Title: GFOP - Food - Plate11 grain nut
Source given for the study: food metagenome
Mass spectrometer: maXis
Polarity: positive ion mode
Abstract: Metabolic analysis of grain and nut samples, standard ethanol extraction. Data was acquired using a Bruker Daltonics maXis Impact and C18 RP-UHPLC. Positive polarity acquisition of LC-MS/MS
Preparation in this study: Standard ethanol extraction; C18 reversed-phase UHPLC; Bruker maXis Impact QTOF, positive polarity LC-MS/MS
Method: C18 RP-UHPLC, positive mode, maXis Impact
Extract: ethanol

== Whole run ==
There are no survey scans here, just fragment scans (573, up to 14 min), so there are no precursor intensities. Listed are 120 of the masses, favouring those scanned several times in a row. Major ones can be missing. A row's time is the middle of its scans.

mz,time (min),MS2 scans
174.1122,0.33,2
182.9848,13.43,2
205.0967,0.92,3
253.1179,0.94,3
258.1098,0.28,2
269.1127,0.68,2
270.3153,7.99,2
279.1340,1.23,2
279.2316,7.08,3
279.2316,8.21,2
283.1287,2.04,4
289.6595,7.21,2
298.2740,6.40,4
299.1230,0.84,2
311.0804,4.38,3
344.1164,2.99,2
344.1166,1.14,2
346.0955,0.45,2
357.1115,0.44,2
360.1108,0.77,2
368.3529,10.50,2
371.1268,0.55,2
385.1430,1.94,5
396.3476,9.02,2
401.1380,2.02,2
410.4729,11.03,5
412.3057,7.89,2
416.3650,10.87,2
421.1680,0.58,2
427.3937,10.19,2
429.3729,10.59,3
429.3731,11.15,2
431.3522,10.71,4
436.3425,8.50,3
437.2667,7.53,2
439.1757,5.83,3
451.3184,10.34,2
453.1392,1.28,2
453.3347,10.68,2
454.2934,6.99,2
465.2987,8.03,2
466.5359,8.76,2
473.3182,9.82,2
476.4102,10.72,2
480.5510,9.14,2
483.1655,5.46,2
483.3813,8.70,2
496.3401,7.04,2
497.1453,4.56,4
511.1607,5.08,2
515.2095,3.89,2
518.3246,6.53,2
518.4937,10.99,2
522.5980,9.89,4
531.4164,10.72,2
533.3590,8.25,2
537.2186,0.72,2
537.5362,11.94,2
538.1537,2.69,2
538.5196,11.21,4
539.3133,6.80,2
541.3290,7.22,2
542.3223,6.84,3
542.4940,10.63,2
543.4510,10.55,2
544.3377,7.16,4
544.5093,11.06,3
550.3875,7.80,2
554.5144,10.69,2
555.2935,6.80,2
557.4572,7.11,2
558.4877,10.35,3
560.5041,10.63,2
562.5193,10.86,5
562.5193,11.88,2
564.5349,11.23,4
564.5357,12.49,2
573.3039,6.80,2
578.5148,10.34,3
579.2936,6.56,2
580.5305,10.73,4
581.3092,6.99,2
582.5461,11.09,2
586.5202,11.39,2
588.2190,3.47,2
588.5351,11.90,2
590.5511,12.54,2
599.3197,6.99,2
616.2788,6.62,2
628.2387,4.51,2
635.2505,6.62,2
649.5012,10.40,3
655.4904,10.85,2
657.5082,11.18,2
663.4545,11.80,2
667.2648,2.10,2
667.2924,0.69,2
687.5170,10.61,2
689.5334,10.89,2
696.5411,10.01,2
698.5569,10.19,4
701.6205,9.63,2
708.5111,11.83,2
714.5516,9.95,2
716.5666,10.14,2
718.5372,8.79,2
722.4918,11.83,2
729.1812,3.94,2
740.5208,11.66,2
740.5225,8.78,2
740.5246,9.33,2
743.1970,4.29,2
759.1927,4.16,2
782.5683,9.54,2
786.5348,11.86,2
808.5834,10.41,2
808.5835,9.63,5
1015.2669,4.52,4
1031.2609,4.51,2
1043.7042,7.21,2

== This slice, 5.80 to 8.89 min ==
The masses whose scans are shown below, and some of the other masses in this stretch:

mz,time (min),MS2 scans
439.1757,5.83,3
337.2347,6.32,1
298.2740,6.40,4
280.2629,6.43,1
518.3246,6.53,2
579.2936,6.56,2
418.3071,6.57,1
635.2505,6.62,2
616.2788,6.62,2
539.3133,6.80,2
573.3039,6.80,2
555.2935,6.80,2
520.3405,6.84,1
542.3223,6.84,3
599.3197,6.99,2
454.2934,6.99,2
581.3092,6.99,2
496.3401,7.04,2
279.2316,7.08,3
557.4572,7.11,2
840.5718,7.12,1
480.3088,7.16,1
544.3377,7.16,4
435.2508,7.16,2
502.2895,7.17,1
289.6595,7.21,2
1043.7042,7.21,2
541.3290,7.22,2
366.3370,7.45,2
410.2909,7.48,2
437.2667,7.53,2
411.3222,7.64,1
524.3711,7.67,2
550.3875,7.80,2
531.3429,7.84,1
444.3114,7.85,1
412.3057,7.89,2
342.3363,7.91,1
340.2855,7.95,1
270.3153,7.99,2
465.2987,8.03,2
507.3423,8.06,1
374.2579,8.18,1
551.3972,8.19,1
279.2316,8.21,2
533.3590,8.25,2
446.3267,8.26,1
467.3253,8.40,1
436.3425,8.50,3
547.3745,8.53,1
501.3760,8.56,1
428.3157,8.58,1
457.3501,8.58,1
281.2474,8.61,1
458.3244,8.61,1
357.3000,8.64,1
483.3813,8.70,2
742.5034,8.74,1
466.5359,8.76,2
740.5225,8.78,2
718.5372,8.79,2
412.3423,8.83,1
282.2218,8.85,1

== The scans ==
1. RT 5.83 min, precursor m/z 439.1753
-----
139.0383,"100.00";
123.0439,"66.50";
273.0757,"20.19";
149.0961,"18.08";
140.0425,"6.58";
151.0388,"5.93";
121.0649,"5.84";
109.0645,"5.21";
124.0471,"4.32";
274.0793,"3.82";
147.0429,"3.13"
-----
Tentative composition C25H27O7+. (p = 0.62).
Fragment ions:
  m/z 273.0757 C15H13O5+
  m/z 151.0388 C8H7O3+
  m/z 149.0961 C10H13O+
  m/z 139.0383 C7H7O3+
  m/z 123.0439 C7H7O2+
  m/z 121.0649 C8H9O+
  m/z 109.0645 C7H9O+

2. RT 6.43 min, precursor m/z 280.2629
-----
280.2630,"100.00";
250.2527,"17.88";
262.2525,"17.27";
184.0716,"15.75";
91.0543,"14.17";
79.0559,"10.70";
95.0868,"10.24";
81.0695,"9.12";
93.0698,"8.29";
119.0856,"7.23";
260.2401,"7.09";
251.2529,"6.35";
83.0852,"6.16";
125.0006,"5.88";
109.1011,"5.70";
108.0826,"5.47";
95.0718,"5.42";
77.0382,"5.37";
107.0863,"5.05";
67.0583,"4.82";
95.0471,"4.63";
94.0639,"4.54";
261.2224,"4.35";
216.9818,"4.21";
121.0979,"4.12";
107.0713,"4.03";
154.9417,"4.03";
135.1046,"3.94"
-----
Losses from the precursor: H2O to 262.2525, CH2O to 250.2527. By mass alone: 109.1011 C8H13+, 93.0698 C7H9+, 83.0852 C6H11+, 81.0695 C6H9+, 77.0382 C6H5+. Formula: undetermined. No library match.

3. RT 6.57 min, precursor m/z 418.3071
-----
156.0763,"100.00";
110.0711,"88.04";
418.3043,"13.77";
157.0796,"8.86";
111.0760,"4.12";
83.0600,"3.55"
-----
Ion C24H40N3O3+, likely [M+H]+ of C24H39N3O3; structure open. (p = 0.99). Class: Carboxylic acids and derivatives.
Fragment ions:
  m/z 418.3043 C24H40N3O3+ (precursor)
  m/z 156.0763 C6H10N3O2+
  m/z 110.0711 C5H8N3+

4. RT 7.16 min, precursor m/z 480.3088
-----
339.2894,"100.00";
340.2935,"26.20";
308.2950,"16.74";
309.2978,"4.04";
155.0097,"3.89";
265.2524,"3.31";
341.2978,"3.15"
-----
Fragments are those of a lysophosphatidylethanolamine. Mass fits LPE 18:1, C23H46NO7P, as [M+H]+.
Fragment ions:
  m/z 339.2894 C21H39O3+
  m/z 308.2950 C20H38NO+

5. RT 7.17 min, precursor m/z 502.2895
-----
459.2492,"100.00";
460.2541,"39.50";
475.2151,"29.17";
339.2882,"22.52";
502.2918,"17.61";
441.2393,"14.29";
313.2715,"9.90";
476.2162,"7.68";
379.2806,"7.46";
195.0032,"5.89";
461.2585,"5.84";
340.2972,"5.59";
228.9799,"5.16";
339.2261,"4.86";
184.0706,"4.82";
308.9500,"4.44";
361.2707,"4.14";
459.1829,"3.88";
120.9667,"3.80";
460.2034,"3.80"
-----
Comes out with scan 4, and together they fit one molecule, C23H46NO7P, as [M+H]+ there and [M+Na]+ here. Level 3: C23H46NO7P | [M+Na]+ | LPE 18:1 or isomer. The chain is known only by its carbons and double bonds.
Fragment ions:
  m/z 502.2918 C23H46NNaO7P+ (precursor)
  m/z 459.2492 C21H41NaO7P+ (C2H5N lost)
  m/z 441.2393 C21H39NaO6P+ (C2H7NO lost)
  m/z 379.2806 C21H40NaO4+
  m/z 195.0032 C3H9NaO6P+

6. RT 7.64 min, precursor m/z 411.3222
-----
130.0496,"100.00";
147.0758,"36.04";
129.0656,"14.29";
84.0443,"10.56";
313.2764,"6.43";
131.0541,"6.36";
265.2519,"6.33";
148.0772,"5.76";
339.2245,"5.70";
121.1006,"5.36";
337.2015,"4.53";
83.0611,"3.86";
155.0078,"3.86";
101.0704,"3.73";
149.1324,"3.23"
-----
Tentatively the lipid FA 18:1 amide of glutamine (C23H42N2O4, [M+H]+). (p = 0.61).
Fragment ions:
  m/z 265.2519 C18H33O+
  m/z 147.0758 C5H11N2O3+
  m/z 130.0496 C5H8NO3+
  m/z 129.0656 C5H9N2O2+
  m/z 121.1006 C9H13+
  m/z 84.0443 C4H6NO+

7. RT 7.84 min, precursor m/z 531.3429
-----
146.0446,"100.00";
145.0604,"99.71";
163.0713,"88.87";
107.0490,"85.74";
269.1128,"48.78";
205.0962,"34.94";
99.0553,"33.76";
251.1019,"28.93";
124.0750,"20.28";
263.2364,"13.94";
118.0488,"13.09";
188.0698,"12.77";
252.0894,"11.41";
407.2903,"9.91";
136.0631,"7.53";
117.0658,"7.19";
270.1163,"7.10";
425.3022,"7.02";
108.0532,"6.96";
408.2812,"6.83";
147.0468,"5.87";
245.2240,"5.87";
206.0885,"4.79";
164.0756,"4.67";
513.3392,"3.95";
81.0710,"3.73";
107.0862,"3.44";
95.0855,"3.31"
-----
Tentative composition C30H47N2O6+. (p = 0.54).
Fragment ions:
  m/z 425.3022 C23H41N2O5+
  m/z 407.2903 C23H39N2O4+
  m/z 269.1128 C12H17N2O5+
  m/z 263.2364 C18H31O+
  m/z 252.0894 C15H12N2O2+•
  m/z 251.1019 C12H15N2O4+
  m/z 205.0962 C11H13N2O2+
  m/z 188.0698 C11H10NO2+
  m/z 163.0713 C5H11N2O4+
  m/z 146.0446 C5H8NO4+
  m/z 145.0604 C5H9N2O3+
  m/z 124.0750 C7H10NO+
  m/z 118.0488 C4H8NO3+
  m/z 117.0658 C4H9N2O2+
  m/z 107.0490 C7H7O+
  m/z 99.0553 C4H7N2O+

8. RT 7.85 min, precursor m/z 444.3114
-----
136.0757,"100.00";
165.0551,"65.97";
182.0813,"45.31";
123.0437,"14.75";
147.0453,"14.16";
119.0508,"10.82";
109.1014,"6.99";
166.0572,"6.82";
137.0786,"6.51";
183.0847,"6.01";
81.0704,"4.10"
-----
FA 18:2 amide of tyrosine, C27H41NO4, [M+H]+ (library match).
Fragment ions:
  m/z 182.0813 C9H12NO3+
  m/z 165.0551 C9H9O3+
  m/z 136.0757 C8H10NO+
  m/z 123.0437 C7H7O2+
  m/z 109.1014 C8H13+
  m/z 81.0704 C6H9+

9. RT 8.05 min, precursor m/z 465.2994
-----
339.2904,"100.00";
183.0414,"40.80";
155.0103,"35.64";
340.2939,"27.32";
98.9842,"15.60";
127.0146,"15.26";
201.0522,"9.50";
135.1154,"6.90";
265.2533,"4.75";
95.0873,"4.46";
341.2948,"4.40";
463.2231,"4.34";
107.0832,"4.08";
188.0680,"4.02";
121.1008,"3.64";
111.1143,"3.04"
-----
Ion C23H46O7P+, likely [M+H]+ of C23H45O7P; structure open. (p = 0.97). Class: Glycerophospholipids.
Ranked candidates for C23H45O7P [M+H]+:
  CCCCCCCCC=CCCCCCCCC(=O)OCC(O)COP(=O)(O)OCC (48%)
  CCCCCCCCC=CCCCCCCCC(=O)OCC(O)COP(=O)(OC)OC (19%)
  other (33%)
Fragment ions:
  m/z 339.2904 C21H39O3+
  m/z 265.2533 C18H33O+
  m/z 201.0522 C5H14O6P+
  m/z 183.0414 C5H12O5P+
  m/z 155.0103 C3H8O5P+
  m/z 127.0146 C2H8O4P+
  m/z 98.9842 H4O4P+

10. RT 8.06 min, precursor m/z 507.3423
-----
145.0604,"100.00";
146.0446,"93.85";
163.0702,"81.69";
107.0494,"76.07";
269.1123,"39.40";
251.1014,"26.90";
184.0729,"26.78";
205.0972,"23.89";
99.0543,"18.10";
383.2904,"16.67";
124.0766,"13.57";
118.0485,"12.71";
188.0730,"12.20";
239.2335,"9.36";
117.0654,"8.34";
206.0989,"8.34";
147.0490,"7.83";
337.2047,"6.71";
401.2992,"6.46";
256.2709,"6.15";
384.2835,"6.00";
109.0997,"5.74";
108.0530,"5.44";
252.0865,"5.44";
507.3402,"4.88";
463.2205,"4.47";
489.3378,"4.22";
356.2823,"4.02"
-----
By mass alone: 145.0604 C5H9N2O3+, 117.0654 C4H9N2O2+, 107.0494 C7H7O+. Formula: undetermined. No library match.

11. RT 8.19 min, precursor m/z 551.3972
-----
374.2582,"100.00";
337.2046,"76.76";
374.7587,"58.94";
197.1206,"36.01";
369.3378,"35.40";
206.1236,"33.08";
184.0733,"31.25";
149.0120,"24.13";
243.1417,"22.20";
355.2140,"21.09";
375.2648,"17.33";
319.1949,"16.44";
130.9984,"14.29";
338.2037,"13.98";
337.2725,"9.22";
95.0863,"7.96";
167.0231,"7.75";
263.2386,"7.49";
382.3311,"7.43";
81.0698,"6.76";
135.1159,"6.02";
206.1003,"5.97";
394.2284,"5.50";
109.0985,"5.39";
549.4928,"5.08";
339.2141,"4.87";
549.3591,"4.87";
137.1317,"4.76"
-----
By mass alone: 135.1159 C10H15+, 81.0698 C6H9+. Formula: undetermined. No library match.

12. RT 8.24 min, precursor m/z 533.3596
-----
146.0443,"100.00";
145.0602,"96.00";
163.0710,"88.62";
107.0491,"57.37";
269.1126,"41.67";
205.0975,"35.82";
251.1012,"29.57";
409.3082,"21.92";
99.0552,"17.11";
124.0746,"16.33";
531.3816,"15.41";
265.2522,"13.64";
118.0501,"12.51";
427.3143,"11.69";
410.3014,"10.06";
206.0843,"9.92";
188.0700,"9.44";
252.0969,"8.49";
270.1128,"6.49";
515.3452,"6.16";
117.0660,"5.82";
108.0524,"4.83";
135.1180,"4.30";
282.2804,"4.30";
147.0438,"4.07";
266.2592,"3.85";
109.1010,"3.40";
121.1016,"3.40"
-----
Ion C30H49N2O6+, likely [M+H]+ of C30H48N2O6; structure open. (p = 0.86).
Fragment ions:
  m/z 515.3452 C30H47N2O5+ (H2O lost)
  m/z 427.3143 C23H43N2O5+
  m/z 410.3014 C24H42O5+•
  m/z 409.3082 C28H41O2+
  m/z 270.1128 C16H16NO3+
  m/z 269.1126 C12H17N2O5+
  m/z 265.2522 C18H33O+
  m/z 251.1012 C12H15N2O4+
  m/z 205.0975 C11H13N2O2+
  m/z 188.0700 C11H10NO2+
  m/z 163.0710 C5H11N2O4+
  m/z 147.0438 C9H7O2+
  m/z 146.0443 C5H8NO4+
  m/z 145.0602 C5H9N2O3+
  m/z 124.0746 C7H10NO+
  m/z 118.0501 C4H8NO3+
  m/z 117.0660 C4H9N2O2+
  m/z 107.0491 C7H7O+
  m/z 99.0552 C4H7N2O+

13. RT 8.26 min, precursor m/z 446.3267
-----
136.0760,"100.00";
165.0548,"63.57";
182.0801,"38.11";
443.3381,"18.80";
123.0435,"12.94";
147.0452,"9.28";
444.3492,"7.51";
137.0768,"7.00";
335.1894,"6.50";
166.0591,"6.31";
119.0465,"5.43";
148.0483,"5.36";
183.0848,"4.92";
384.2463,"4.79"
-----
The ion is C27H44NO4+. (p = 1.00).
Fragment ions:
  m/z 182.0801 C9H12NO3+
  m/z 165.0548 C9H9O3+
  m/z 136.0760 C8H10NO+
  m/z 123.0435 C7H7O2+

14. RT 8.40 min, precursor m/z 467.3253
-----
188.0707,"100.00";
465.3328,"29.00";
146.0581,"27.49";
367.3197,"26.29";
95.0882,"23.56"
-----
Likely the lipid FA 18:2 amide of tryptophan (C29H42N2O3, [M+H]+).

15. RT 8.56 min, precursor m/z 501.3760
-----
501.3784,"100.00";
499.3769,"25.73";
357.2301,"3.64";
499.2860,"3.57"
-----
Tentative composition C26H54NaO7+. This ion alone may not settle the call.

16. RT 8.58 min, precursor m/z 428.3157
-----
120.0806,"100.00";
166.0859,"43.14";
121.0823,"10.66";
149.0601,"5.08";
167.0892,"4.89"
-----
[M+H]+ of FA 18:2 amide of phenylalanine, C27H41NO3; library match, given at the level the spectrum supports. Double-bond position and branching are not determined.
Fragment ions:
  m/z 166.0859 C9H12NO2+
  m/z 149.0601 C9H9O2+
  m/z 120.0806 C8H10N+

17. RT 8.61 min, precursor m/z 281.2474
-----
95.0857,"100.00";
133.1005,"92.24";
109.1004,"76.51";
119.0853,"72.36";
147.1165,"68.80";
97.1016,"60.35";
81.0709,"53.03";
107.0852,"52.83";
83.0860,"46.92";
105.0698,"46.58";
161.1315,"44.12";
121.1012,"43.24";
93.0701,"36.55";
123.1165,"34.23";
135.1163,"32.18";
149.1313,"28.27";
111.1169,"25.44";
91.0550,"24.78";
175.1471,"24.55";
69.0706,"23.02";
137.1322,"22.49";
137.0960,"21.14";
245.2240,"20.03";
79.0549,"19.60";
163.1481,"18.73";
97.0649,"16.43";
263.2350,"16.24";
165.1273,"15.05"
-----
The ion is C18H33O2+. (p = 1.00).
Fragment ions:
  m/z 165.1273 C11H17O+
  m/z 163.1481 C12H19+
  m/z 147.1165 C11H15+
  m/z 137.1322 C10H17+
  m/z 137.0960 C9H13O+
  m/z 135.1163 C10H15+
  m/z 133.1005 C10H13+
  m/z 123.1165 C9H15+
  m/z 121.1012 C9H13+
  m/z 119.0853 C9H11+
  m/z 111.1169 C8H15+
  m/z 109.1004 C8H13+
  m/z 107.0852 C8H11+
  m/z 105.0698 C8H9+
  m/z 97.1016 C7H13+
  m/z 97.0649 C6H9O+
  m/z 95.0857 C7H11+
  m/z 93.0701 C7H9+
  m/z 91.0550 C7H7+
  m/z 83.0860 C6H11+
  m/z 79.0549 C6H7+
  m/z 69.0706 C5H9+

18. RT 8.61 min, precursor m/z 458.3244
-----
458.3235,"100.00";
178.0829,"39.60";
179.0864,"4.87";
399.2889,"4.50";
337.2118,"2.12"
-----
The ion is C26H45NNaO4+. This ion alone may not settle the call. (p = 0.98).
Fragment ions:
  m/z 458.3235 C26H45NNaO4+ (precursor)
  m/z 399.2889 C26H39O3+
  m/z 178.0829 C8H13NNaO2+

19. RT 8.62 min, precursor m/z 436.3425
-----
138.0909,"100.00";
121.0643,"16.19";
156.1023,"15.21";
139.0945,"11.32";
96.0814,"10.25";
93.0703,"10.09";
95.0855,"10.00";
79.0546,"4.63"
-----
The ion is C26H46NO4+. (p = 1.00).
Fragment ions:
  m/z 156.1023 C8H14NO2+
  m/z 138.0909 C8H12NO+
  m/z 121.0643 C8H9O+
  m/z 96.0814 C6H10N+
  m/z 95.0855 C7H11+
  m/z 93.0703 C7H9+
  m/z 79.0546 C6H7+

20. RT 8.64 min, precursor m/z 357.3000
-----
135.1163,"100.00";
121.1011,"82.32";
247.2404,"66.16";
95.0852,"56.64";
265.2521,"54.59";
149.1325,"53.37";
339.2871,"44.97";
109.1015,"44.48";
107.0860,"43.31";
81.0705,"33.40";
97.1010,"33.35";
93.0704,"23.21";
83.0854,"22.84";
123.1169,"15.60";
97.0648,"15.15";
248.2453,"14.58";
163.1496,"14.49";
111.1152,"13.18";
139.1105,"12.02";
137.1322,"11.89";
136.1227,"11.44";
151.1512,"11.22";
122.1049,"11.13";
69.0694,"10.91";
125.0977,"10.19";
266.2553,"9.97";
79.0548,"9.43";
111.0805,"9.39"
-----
MG 18:1, C21H40O4, [M+H]+ (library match).
Fragment ions:
  m/z 265.2521 C18H33O+ (C3H8O3 lost)
  m/z 149.1325 C11H17+
  m/z 137.1322 C10H17+
  m/z 135.1163 C10H15+
  m/z 123.1169 C9H15+
  m/z 121.1011 C9H13+
  m/z 111.0805 C7H11O+
  m/z 109.1015 C8H13+
  m/z 107.0860 C8H11+
  m/z 97.1010 C7H13+
  m/z 97.0648 C6H9O+
  m/z 95.0852 C7H11+
  m/z 93.0704 C7H9+
  m/z 83.0854 C6H11+
  m/z 81.0705 C6H9+

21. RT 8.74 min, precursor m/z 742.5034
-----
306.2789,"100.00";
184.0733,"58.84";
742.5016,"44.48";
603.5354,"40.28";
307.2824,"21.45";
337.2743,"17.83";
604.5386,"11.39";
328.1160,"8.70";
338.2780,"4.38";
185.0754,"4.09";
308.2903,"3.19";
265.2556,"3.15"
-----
Tentative composition C40H73NO9P+. (p = 0.73). Class: Glycerophospholipids.
Ranked candidates for C40H72NO9P [M+H]+:
  CCCCC=CCCCCCCCC(=O)OCC(COP(=O)(O)OCCNC(=O)CCCCCCCC=CCC=CCCCCC)OC(=O)CC (8%)
  CCCCC=CCCCCCCCC(=O)OC(COC(=O)CC)COP(=O)(O)OCCNC(=O)CCCCCCCC=CCC=CCCCCC (7%)
  other (85%)
Fragment ions:
  m/z 742.5016 C40H73NO9P+ (precursor)
  m/z 603.5354 C39H71O4+
  m/z 337.2743 C21H37O3+
  m/z 306.2789 C20H36NO+
  m/z 184.0733 C5H15NO4P+

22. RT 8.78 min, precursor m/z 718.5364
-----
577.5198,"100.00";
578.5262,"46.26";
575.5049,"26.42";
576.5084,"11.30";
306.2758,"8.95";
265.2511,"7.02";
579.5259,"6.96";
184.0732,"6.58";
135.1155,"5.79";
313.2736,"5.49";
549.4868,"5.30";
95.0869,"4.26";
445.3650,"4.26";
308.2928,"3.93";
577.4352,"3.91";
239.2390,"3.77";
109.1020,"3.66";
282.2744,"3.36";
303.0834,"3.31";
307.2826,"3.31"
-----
The ion is C39H77NO8P+. (p = 1.00). Class: Glycerophospholipids.
Fragment ions:
  m/z 578.5262 C33H73NO4P+
  m/z 577.5198 C37H69O4+
  m/z 575.5049 C37H67O4+
  m/z 549.4868 C35H65O4+
  m/z 313.2736 C19H37O3+
  m/z 265.2511 C18H33O+
  m/z 184.0732 C5H15NO4P+

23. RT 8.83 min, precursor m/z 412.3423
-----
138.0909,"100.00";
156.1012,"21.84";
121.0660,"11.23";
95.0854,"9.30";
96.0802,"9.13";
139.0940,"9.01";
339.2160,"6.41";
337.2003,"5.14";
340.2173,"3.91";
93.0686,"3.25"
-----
The ion is C24H46NO4+. (p = 0.91).
Fragment ions:
  m/z 156.1012 C8H14NO2+
  m/z 138.0909 C8H12NO+
  m/z 96.0802 C6H10N+
  m/z 95.0854 C7H11+

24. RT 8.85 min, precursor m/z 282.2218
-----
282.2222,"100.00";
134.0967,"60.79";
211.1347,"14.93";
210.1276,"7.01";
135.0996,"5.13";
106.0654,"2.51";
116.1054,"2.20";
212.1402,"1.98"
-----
[M+H]+ of C20H27N; best candidate, uncertain: N-phenyl-4-(2,4,4-trimethylpentan-2-yl)aniline, CC(C)(C)CC(C)(C)c1ccc(Nc2ccccc2)cc1. (p = 0.58). Class: Benzene and substituted derivatives.
Ranked candidates for C20H27N [M+H]+:
  N-phenyl-4-(2,4,4-trimethylpentan-2-yl)aniline, CC(C)(C)CC(C)(C)c1ccc(Nc2ccccc2)cc1 (58%)
  DBDPA, CC(C)(C)c1ccc(Nc2ccc(C(C)(C)C)cc2)cc1 (10%)
  4-(2-methylheptan-2-yl)-N-phenylaniline, CCCCCC(C)(C)c1ccc(Nc2ccccc2)cc1 (6%)
  other (26%)
Fragment ions:
  m/z 282.2222 C20H28N+ (precursor)
  m/z 211.1347 C15H17N+•
  m/z 210.1276 C15H16N+ (C5H12 lost)
  m/z 134.0967 C9H12N+
  m/z 106.0654 C7H8N+

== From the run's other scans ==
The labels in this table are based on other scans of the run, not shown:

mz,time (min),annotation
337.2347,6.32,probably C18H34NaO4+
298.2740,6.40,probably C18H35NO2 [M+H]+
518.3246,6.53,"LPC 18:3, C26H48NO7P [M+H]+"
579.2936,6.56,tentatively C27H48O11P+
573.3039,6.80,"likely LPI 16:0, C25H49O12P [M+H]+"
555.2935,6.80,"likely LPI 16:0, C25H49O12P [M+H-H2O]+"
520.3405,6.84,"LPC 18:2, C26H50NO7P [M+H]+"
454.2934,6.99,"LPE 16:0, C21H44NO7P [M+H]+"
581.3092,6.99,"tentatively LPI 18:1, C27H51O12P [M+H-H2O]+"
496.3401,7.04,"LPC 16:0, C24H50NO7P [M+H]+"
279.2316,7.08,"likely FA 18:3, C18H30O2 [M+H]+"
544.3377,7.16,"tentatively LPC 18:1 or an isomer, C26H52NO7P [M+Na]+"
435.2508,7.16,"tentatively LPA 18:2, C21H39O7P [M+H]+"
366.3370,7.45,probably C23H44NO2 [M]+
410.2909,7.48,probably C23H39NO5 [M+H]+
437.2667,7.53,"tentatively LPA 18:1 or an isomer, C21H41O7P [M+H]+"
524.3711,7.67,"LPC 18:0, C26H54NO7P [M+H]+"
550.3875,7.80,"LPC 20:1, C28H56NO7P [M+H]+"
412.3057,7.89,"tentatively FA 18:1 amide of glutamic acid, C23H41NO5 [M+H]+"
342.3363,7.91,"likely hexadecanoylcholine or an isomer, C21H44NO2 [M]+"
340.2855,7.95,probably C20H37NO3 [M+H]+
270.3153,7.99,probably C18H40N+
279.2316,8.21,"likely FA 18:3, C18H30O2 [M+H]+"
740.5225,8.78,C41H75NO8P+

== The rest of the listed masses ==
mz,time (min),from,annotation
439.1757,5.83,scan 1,tentatively C25H27O7+
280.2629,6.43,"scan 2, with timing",probably [M+H-H2O]+ of the molecule that gives 298.2740 (C18H35NO2)
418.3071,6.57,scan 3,probably C24H39N3O3 [M+H]+
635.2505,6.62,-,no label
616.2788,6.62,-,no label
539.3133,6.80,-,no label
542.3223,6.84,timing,probably [M+Na]+ of the molecule that gives 520.3405 (LPC 18:2)
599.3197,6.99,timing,probably [M+H]+ of the molecule that gives 581.3092 (tentatively LPI 18:1)
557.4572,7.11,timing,probably [2M+H]+ of the molecule that gives 279.2316 (likely FA 18:3)
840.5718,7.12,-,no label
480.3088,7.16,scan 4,"LPE 18:1, C23H46NO7P [M+H]+"
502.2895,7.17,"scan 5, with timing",probably [M+Na]+ of the molecule that gives 480.3088 (LPE 18:1)
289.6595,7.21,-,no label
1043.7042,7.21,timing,probably [2M+H]+ of the molecule that gives 544.3377 (tentatively LPC 18:1 or an isomer)
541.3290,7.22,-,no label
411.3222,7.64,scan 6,"tentatively FA 18:1 amide of glutamine, C23H42N2O4 [M+H]+"
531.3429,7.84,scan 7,tentatively C30H47N2O6+
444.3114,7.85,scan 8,"putatively FA 18:2 amide of tyrosine, C27H41NO4 [M+H]+"
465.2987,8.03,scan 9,probably C23H45O7P [M+H]+
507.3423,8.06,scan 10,no label
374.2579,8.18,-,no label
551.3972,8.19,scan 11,no label
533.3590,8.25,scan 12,probably C30H48N2O6 [M+H]+
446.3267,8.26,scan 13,C27H44NO4+
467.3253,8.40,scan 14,"likely FA 18:2 amide of tryptophan, C29H42N2O3 [M+H]+"
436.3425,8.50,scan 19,C26H46NO4+
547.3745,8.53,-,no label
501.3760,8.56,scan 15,tentatively C26H54NaO7+
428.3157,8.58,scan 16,"putatively FA 18:2 amide of phenylalanine, C27H41NO3 [M+H]+"
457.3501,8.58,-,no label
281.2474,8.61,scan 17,C18H33O2+
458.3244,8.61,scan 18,probably C26H45NNaO4+
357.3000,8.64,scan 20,"putatively MG 18:1, C21H40O4 [M+H]+"
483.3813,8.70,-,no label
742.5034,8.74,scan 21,tentatively C40H73NO9P+
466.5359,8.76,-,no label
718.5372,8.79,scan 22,C39H77NO8P+
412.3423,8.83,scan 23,C24H46NO4+
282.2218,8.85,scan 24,"tentatively N-phenyl-4-(2,4,4-trimethylpentan-2-yl)aniline, C20H27N [M+H]+, usually a lab contaminant"

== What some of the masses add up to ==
- At 6.40 min, 2 masses probably come from one molecule, C18H35NO2: 298.2740 [M+H]+ and 280.2629 [M+H-H2O]+.
- At 6.84 min, 2 masses probably come from one molecule, LPC 18:2 (C26H50NO7P): 520.3405 [M+H]+ and 542.3223 [M+Na]+.
- At 6.99 min, 2 masses probably come from one molecule, tentatively LPI 18:1 (C27H51O12P): 581.3092 [M+H-H2O]+ and 599.3197 [M+H]+.
- At 7.08 min, 2 masses probably come from one molecule, likely FA 18:3 (C18H30O2): 279.2316 [M+H]+ and 557.4572 [2M+H]+.
- At 7.16 min, 2 masses probably come from one molecule, LPE 18:1 (C23H46NO7P): 480.3088 [M+H]+ and 502.2895 [M+Na]+.
- At 7.16 min, 2 masses probably come from one molecule, tentatively LPC 18:1 or an isomer (C26H52NO7P): 544.3377 [M+Na]+ and 1043.7042 [2M+H]+.